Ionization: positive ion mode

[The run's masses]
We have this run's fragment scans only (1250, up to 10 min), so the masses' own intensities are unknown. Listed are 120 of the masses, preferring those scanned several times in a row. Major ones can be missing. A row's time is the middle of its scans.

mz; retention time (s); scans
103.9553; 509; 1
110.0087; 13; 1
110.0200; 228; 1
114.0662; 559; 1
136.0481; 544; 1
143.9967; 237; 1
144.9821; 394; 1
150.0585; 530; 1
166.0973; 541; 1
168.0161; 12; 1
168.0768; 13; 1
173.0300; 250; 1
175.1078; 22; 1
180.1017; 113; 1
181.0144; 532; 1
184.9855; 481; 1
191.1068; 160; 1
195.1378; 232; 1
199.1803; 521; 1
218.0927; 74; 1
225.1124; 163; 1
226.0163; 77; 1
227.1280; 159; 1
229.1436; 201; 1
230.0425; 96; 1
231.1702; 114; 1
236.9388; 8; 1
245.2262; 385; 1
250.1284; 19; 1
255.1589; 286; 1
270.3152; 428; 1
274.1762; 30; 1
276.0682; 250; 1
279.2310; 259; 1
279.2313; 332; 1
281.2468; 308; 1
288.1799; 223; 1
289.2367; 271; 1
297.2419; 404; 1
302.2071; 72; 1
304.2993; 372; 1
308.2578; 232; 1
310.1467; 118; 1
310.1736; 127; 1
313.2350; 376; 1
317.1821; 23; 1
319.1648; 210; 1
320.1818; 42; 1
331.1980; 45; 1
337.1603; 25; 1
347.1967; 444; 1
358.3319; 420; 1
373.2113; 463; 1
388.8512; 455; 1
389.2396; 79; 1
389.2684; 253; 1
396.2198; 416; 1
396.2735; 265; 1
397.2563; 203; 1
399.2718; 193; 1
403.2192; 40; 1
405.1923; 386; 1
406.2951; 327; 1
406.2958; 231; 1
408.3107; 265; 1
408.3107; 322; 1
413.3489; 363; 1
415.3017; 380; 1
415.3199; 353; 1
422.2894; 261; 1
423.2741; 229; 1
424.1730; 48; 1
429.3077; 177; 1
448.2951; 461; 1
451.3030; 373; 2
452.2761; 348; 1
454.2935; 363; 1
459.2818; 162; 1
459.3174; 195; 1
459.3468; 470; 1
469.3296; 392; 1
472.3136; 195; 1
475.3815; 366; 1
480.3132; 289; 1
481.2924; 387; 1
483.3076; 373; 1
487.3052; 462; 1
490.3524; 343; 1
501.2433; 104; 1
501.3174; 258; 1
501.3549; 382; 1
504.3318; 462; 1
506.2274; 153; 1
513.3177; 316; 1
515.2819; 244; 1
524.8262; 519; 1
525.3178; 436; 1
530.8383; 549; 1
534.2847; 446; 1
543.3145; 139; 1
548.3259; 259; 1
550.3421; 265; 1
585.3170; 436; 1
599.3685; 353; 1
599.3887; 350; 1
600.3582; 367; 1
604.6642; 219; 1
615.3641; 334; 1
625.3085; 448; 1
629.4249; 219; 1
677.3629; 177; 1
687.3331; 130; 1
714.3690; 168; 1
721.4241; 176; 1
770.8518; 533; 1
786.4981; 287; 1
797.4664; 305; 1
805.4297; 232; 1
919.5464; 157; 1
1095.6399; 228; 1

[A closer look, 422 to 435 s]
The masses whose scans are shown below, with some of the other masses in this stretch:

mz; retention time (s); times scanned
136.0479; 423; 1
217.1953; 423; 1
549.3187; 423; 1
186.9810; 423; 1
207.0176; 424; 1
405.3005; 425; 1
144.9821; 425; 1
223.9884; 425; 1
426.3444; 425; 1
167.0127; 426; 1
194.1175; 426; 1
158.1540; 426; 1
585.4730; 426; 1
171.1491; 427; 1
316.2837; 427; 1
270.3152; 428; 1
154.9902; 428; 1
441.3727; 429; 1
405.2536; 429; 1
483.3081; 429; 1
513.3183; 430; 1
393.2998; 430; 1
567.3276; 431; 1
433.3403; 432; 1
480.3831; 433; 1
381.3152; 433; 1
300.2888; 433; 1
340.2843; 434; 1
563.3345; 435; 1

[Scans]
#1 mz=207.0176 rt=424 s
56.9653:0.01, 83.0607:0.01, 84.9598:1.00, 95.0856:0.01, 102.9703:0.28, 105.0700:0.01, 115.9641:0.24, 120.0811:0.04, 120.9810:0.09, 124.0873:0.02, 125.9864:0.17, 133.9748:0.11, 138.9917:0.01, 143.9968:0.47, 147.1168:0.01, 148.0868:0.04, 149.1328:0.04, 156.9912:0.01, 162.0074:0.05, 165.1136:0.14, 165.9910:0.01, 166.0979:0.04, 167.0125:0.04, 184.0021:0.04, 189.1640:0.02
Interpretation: Likely inorganic or metal-containing ion. (p = 0.80)

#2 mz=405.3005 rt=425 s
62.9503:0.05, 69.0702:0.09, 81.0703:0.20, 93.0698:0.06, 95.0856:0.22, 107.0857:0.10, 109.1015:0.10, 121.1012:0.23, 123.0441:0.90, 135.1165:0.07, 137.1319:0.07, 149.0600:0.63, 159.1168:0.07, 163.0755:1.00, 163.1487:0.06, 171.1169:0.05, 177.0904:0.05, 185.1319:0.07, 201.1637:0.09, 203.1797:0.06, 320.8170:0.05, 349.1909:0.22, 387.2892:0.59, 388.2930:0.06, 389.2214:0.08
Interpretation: Composition C25H41O4+; not identified further. (p = 1.00).
Fragment ions:
387.2892 C25H39O3+
203.1797 C15H23+
201.1637 C15H21+
185.1319 C14H17+
177.0904 C11H13O2+
171.1169 C13H15+
163.1487 C12H19+
163.0755 C10H11O2+
159.1168 C12H15+
149.0600 C9H9O2+
137.1319 C10H17+
135.1165 C10H15+
123.0441 C7H7O2+
121.1012 C9H13+
109.1015 C8H13+
107.0857 C8H11+
95.0856 C7H11+
93.0698 C7H9+
81.0703 C6H9+
69.0702 C5H9+

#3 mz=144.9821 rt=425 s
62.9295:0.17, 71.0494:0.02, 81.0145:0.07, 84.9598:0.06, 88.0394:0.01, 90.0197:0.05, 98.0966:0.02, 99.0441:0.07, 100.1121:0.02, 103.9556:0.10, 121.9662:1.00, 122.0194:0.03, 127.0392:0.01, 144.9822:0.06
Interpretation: Likely inorganic or metal-containing ion. (p = 0.80)

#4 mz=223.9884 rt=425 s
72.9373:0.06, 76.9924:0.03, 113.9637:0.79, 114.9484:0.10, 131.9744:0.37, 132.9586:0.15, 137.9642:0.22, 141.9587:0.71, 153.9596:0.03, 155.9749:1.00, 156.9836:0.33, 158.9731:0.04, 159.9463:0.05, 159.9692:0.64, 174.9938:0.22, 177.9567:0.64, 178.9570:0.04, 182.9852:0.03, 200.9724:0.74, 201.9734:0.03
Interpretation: Likely inorganic or metal-containing ion. (p = 0.80)

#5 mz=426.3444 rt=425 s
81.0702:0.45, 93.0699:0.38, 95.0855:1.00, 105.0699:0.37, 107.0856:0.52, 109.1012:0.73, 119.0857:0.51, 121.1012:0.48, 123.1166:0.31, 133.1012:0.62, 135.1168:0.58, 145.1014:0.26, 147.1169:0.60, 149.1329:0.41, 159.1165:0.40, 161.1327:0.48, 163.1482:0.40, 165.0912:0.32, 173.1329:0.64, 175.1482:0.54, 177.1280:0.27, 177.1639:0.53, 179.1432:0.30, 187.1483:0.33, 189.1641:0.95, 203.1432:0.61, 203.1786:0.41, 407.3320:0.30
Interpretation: Tentative composition C29H45O2+. What was isolated is the M+1 isotope of that ion. (p = 0.77)

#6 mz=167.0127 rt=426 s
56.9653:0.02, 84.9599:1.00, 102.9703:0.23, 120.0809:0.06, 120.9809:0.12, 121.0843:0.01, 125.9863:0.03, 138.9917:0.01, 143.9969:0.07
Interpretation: Likely inorganic or metal-containing ion. (p = 0.80)

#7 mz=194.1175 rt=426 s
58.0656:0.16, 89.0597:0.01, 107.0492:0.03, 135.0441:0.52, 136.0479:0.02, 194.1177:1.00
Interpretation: Tentatively (4-carboxyphenyl)methyl-trimethylazanium, C[N+](C)(C)Cc1ccc(C(=O)O)cc1 (C11H16NO2, [M]+). (p = 0.58).
Fragment ions:
194.1177 precursor
135.0441 C8H7O2+
107.0492 C7H7O+
58.0656 C3H8N+
Structure candidates for C11H16NO2 [M]+, most likely first:
(4-carboxyphenyl)methyl-trimethylazanium, C[N+](C)(C)Cc1ccc(C(=O)O)cc1, p=58%
(3-carboxyphenyl)methyl-trimethylazanium, C[N+](C)(C)Cc1cccc(C(=O)O)c1, p=6%
other, p=36%

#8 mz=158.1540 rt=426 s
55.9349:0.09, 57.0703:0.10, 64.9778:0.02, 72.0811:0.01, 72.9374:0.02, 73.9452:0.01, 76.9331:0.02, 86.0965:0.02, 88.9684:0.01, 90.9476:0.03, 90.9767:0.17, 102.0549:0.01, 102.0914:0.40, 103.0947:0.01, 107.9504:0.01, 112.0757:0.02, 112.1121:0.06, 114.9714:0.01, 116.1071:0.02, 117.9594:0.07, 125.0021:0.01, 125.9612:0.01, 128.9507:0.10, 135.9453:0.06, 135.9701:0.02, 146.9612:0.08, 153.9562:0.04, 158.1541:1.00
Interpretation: C9H20NO+; most likely C9H19NO as [M+H]+. No structure assigned.

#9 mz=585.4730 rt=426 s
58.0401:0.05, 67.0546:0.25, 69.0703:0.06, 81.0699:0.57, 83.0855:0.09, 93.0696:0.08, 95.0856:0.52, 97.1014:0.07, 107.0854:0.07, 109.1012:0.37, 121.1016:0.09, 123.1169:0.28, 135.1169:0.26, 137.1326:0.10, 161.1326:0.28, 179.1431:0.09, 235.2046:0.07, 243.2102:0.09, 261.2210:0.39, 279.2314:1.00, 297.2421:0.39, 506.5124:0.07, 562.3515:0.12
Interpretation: Tentative composition C34H65O7+.
Fragment ions:
297.2421 C18H33O3+
279.2314 C18H31O2+
261.2210 C18H29O+
243.2102 C18H27+
179.1431 C12H19O+
161.1326 C12H17+
137.1326 C10H17+
135.1169 C10H15+
123.1169 C9H15+
121.1016 C9H13+
109.1012 C8H13+
107.0854 C8H11+
97.1014 C7H13+
95.0856 C7H11+
93.0696 C7H9+
83.0855 C6H11+
81.0699 C6H9+
69.0703 C5H9+
67.0546 C5H7+

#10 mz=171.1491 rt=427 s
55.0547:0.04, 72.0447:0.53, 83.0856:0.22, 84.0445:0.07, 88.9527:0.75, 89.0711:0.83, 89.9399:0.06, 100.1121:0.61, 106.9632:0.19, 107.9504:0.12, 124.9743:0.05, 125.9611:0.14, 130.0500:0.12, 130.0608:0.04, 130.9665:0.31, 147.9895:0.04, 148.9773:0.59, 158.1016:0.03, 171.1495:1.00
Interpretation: C9H19N2O+; most likely C9H18N2O as [M+H]+. No structure assigned.

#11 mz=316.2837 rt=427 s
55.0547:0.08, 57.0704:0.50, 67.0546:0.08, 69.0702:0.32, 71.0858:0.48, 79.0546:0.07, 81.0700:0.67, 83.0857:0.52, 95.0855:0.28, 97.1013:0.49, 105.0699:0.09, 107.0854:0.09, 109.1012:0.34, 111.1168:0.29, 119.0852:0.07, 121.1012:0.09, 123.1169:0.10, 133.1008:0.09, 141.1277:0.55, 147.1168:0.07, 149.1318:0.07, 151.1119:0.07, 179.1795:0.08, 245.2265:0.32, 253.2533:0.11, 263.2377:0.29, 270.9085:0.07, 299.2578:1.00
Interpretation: C18H38NO3+; most likely C18H34O3 as [M+NH4]+. No structure assigned. (p = 0.97). Likely class: Fatty Acyls.
Fragment ions:
299.2578 C18H35O3+
263.2377 C18H31O+
253.2533 C17H33O+
245.2265 C18H29+
151.1119 C10H15O+
149.1318 C11H17+
147.1168 C11H15+
141.1277 C9H17O+
133.1008 C10H13+
123.1169 C9H15+
121.1012 C9H13+
119.0852 C9H11+
111.1168 C8H15+
109.1012 C8H13+
107.0854 C8H11+
105.0699 C8H9+
97.1013 C7H13+
95.0855 C7H11+
83.0857 C6H11+
81.0700 C6H9+
79.0546 C6H7+
71.0858 C5H11+
69.0702 C5H9+
67.0546 C5H7+
57.0704 C4H9+
55.0547 C4H7+

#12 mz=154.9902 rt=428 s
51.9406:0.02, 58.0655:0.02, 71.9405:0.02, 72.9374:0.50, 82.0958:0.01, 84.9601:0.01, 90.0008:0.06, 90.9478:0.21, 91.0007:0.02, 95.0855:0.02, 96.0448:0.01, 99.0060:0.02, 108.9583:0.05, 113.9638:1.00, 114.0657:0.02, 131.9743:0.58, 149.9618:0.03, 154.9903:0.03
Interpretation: Likely inorganic or metal-containing ion. (p = 0.80)

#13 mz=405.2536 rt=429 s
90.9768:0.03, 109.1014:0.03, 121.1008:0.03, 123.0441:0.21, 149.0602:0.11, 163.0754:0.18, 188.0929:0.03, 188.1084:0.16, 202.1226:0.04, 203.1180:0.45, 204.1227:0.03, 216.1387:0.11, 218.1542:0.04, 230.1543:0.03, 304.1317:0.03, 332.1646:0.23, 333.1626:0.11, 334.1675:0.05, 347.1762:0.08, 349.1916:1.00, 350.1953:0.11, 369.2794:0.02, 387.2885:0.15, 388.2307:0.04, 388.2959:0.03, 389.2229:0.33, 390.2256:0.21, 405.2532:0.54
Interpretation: Tentative composition C26H33N2O2+. (p = 0.74).
Fragment ions:
405.2532 precursor
389.2229 C25H29N2O2+
349.1916 C22H25N2O2+
347.1762 C22H23N2O2+
332.1646 C22H22NO2+
218.1542 C14H20NO+
216.1387 C14H18NO+
203.1180 C12H15N2O+
163.0754 C10H11O2+
149.0602 C9H9O2+
123.0441 C7H7O2+

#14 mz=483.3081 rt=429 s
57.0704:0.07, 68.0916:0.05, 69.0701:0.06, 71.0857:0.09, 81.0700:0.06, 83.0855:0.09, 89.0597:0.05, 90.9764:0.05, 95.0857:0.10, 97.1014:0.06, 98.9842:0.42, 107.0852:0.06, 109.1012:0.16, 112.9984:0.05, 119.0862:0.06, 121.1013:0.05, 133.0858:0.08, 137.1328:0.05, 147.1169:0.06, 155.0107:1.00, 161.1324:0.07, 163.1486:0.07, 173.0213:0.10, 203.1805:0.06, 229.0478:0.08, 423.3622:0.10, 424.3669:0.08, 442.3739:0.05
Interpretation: A weak lead: LPG O-17:1, C23H47O8P, [M+H]+. (p = 0.51).
Fragment ions:
229.0478 C6H14O7P+
203.1805 C15H23+
173.0213 C3H10O6P+
163.1486 C12H19+
161.1324 C12H17+
155.0107 C3H8O5P+
147.1169 C11H15+
137.1328 C10H17+
133.0858 C6H13O3+
121.1013 C9H13+
119.0862 C9H11+
109.1012 C8H13+
107.0852 C8H11+
98.9842 H4O4P+
97.1014 C7H13+
95.0857 C7H11+
89.0597 C4H9O2+
83.0855 C6H11+
81.0700 C6H9+
71.0857 C5H11+
69.0701 C5H9+
57.0704 C4H9+

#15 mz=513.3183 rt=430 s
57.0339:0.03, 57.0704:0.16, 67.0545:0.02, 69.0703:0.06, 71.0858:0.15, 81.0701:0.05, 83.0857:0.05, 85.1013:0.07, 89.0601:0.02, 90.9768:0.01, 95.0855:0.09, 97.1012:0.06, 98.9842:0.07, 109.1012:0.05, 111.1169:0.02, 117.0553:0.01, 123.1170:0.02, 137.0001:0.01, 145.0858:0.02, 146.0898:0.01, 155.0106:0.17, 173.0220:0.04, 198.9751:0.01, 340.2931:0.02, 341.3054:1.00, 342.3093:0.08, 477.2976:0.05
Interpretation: Probably LPG 18:0, C24H49O9P, as [M+H]+. (p = 0.71).
Fragment ions:
477.2976 C24H46O7P+
341.3054 C21H41O3+
155.0106 C3H8O5P+
109.1012 C8H13+
98.9842 H4O4P+
97.1012 C7H13+
95.0855 C7H11+
85.1013 C6H13+
83.0857 C6H11+
81.0701 C6H9+
71.0858 C5H11+
69.0703 C5H9+
57.0704 C4H9+

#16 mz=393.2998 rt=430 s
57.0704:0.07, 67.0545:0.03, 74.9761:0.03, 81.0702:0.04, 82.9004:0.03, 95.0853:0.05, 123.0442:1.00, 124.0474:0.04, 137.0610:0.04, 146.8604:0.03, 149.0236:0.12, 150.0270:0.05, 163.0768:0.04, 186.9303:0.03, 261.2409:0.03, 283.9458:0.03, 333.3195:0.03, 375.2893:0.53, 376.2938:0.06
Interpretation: C24H41O4+; most likely C24H40O4 as [M+H]+. No structure assigned. (p = 0.93).
Fragment ions:
375.2893 C24H39O3+
149.0236 C8H5O3+
123.0442 C7H7O2+
95.0853 C7H11+
57.0704 C4H9+
Structure candidates for C24H40O4 [M+H]+, most likely first:
O=C(O)CCCCCCCCCCCCCCCCCc1cc(O)cc(O)c1 (in silico), p=7%
Dihydromerulinic acid A, CCCCCCCCCCCCCCCCCc1cc(O)cc(O)c1C(=O)O, p=6%
18-(2,6-dihydroxyphenyl)octadecanoic acid, O=C(O)CCCCCCCCCCCCCCCCCc1c(O)cccc1O, p=3%
other, p=84%

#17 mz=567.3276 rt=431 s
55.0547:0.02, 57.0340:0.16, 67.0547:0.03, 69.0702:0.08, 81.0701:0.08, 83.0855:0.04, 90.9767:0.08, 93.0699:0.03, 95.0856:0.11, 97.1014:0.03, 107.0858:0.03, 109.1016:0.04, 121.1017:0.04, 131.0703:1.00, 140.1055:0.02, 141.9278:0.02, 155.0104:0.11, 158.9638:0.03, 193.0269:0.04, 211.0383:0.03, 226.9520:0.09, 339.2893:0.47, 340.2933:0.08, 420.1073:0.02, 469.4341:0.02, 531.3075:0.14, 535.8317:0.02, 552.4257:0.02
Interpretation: Tentative composition C27H52O10P+.
Fragment ions:
531.3075 C27H48O8P+
339.2893 C21H39O3+
155.0104 C3H8O5P+
131.0703 C6H11O3+
121.1017 C9H13+
95.0856 C7H11+
83.0855 C6H11+
81.0701 C6H9+
69.0702 C5H9+
57.0340 C3H5O+

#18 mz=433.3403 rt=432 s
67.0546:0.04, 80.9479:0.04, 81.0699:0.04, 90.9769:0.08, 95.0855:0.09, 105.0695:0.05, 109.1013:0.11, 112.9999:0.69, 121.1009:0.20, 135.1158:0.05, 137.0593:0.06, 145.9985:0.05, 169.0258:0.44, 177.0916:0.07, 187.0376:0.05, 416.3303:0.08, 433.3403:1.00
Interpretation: Tentative composition C26H45N2O3+. A better scan would help confirm this.

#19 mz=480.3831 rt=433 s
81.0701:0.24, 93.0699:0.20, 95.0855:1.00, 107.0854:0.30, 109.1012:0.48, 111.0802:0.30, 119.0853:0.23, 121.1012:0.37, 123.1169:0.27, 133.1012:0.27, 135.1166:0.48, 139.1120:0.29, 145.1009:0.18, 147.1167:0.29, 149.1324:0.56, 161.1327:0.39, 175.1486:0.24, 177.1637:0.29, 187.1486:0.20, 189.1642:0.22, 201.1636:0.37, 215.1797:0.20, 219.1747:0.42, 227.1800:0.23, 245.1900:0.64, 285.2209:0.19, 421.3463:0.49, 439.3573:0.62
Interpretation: Tentative composition C32H50NO2+. (p = 0.50).
Fragment ions:
439.3573 C30H47O2+
421.3463 C30H45O+
285.2209 C20H29O+
245.1900 C17H25O+
227.1800 C17H23+
219.1747 C15H23O+
215.1797 C16H23+
201.1636 C15H21+
189.1642 C14H21+
187.1486 C14H19+
177.1637 C13H21+
175.1486 C13H19+
161.1327 C12H17+
149.1324 C11H17+
147.1167 C11H15+
145.1009 C11H13+
139.1120 C9H15O+
135.1166 C10H15+
133.1012 C10H13+
123.1169 C9H15+
121.1012 C9H13+
119.0853 C9H11+
111.0802 C7H11O+
109.1012 C8H13+
107.0854 C8H11+
95.0855 C7H11+
93.0699 C7H9+
81.0701 C6H9+

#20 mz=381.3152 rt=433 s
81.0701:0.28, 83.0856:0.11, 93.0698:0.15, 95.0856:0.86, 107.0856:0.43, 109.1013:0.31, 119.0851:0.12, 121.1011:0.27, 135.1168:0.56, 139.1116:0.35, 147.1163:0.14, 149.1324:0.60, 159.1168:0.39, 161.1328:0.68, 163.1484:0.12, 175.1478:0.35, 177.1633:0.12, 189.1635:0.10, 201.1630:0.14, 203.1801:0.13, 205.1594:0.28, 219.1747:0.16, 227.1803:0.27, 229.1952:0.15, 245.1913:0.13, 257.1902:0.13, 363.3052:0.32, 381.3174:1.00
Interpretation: Composition C27H41O+; not identified further. (p = 0.96).
Fragment ions:
381.3174 precursor
363.3052 C27H39+
257.1902 C18H25O+
245.1913 C17H25O+
229.1952 C17H25+
227.1803 C17H23+
219.1747 C15H23O+
205.1594 C14H21O+
203.1801 C15H23+
201.1630 C15H21+
189.1635 C14H21+
177.1633 C13H21+
175.1478 C13H19+
163.1484 C12H19+
161.1328 C12H17+
159.1168 C12H15+
149.1324 C11H17+
147.1163 C11H15+
139.1116 C9H15O+
135.1168 C10H15+
121.1011 C9H13+
119.0851 C9H11+
109.1013 C8H13+
107.0856 C8H11+
95.0856 C7H11+
93.0698 C7H9+
83.0856 C6H11+
81.0701 C6H9+

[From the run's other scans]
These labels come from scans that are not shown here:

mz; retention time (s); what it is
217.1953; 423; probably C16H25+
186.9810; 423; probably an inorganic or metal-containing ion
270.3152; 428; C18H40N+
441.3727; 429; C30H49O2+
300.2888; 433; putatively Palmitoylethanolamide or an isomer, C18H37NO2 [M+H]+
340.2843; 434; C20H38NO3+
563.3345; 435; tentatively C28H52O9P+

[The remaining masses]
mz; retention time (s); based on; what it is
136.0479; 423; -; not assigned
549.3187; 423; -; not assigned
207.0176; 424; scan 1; probably an inorganic or metal-containing ion
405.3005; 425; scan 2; C25H41O4+
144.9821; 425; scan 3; probably an inorganic or metal-containing ion
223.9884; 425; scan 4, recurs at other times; probably an inorganic or metal-containing ion (perhaps background, or a peak's tail)
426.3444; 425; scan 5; perhaps an isotope peak of C29H45O2+
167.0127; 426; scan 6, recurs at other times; probably an inorganic or metal-containing ion (perhaps background, or a peak's tail)
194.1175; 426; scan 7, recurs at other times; tentatively (4-carboxyphenyl)methyl-trimethylazanium, C11H16NO2 [M]+, usually a lab contaminant (perhaps background, or a peak's tail)
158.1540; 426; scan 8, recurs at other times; probably C9H19NO [M+H]+ (perhaps background, or a peak's tail)
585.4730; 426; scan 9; tentatively C34H65O7+
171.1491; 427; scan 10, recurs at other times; probably C9H18N2O [M+H]+ (perhaps background, or a peak's tail)
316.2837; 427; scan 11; probably C18H34O3 [M+NH4]+
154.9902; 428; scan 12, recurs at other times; probably an inorganic or metal-containing ion (perhaps background, or a peak's tail)
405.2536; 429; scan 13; tentatively C26H33N2O2+
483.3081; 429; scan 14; tentatively LPG O-17:1, C23H47O8P [M+H]+
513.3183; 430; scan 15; likely LPG 18:0, C24H49O9P [M+H]+
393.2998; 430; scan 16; probably C24H40O4 [M+H]+
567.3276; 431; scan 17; tentatively C27H52O10P+
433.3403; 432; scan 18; tentatively C26H45N2O3+
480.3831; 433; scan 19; tentatively C32H50NO2+
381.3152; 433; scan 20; C27H41O+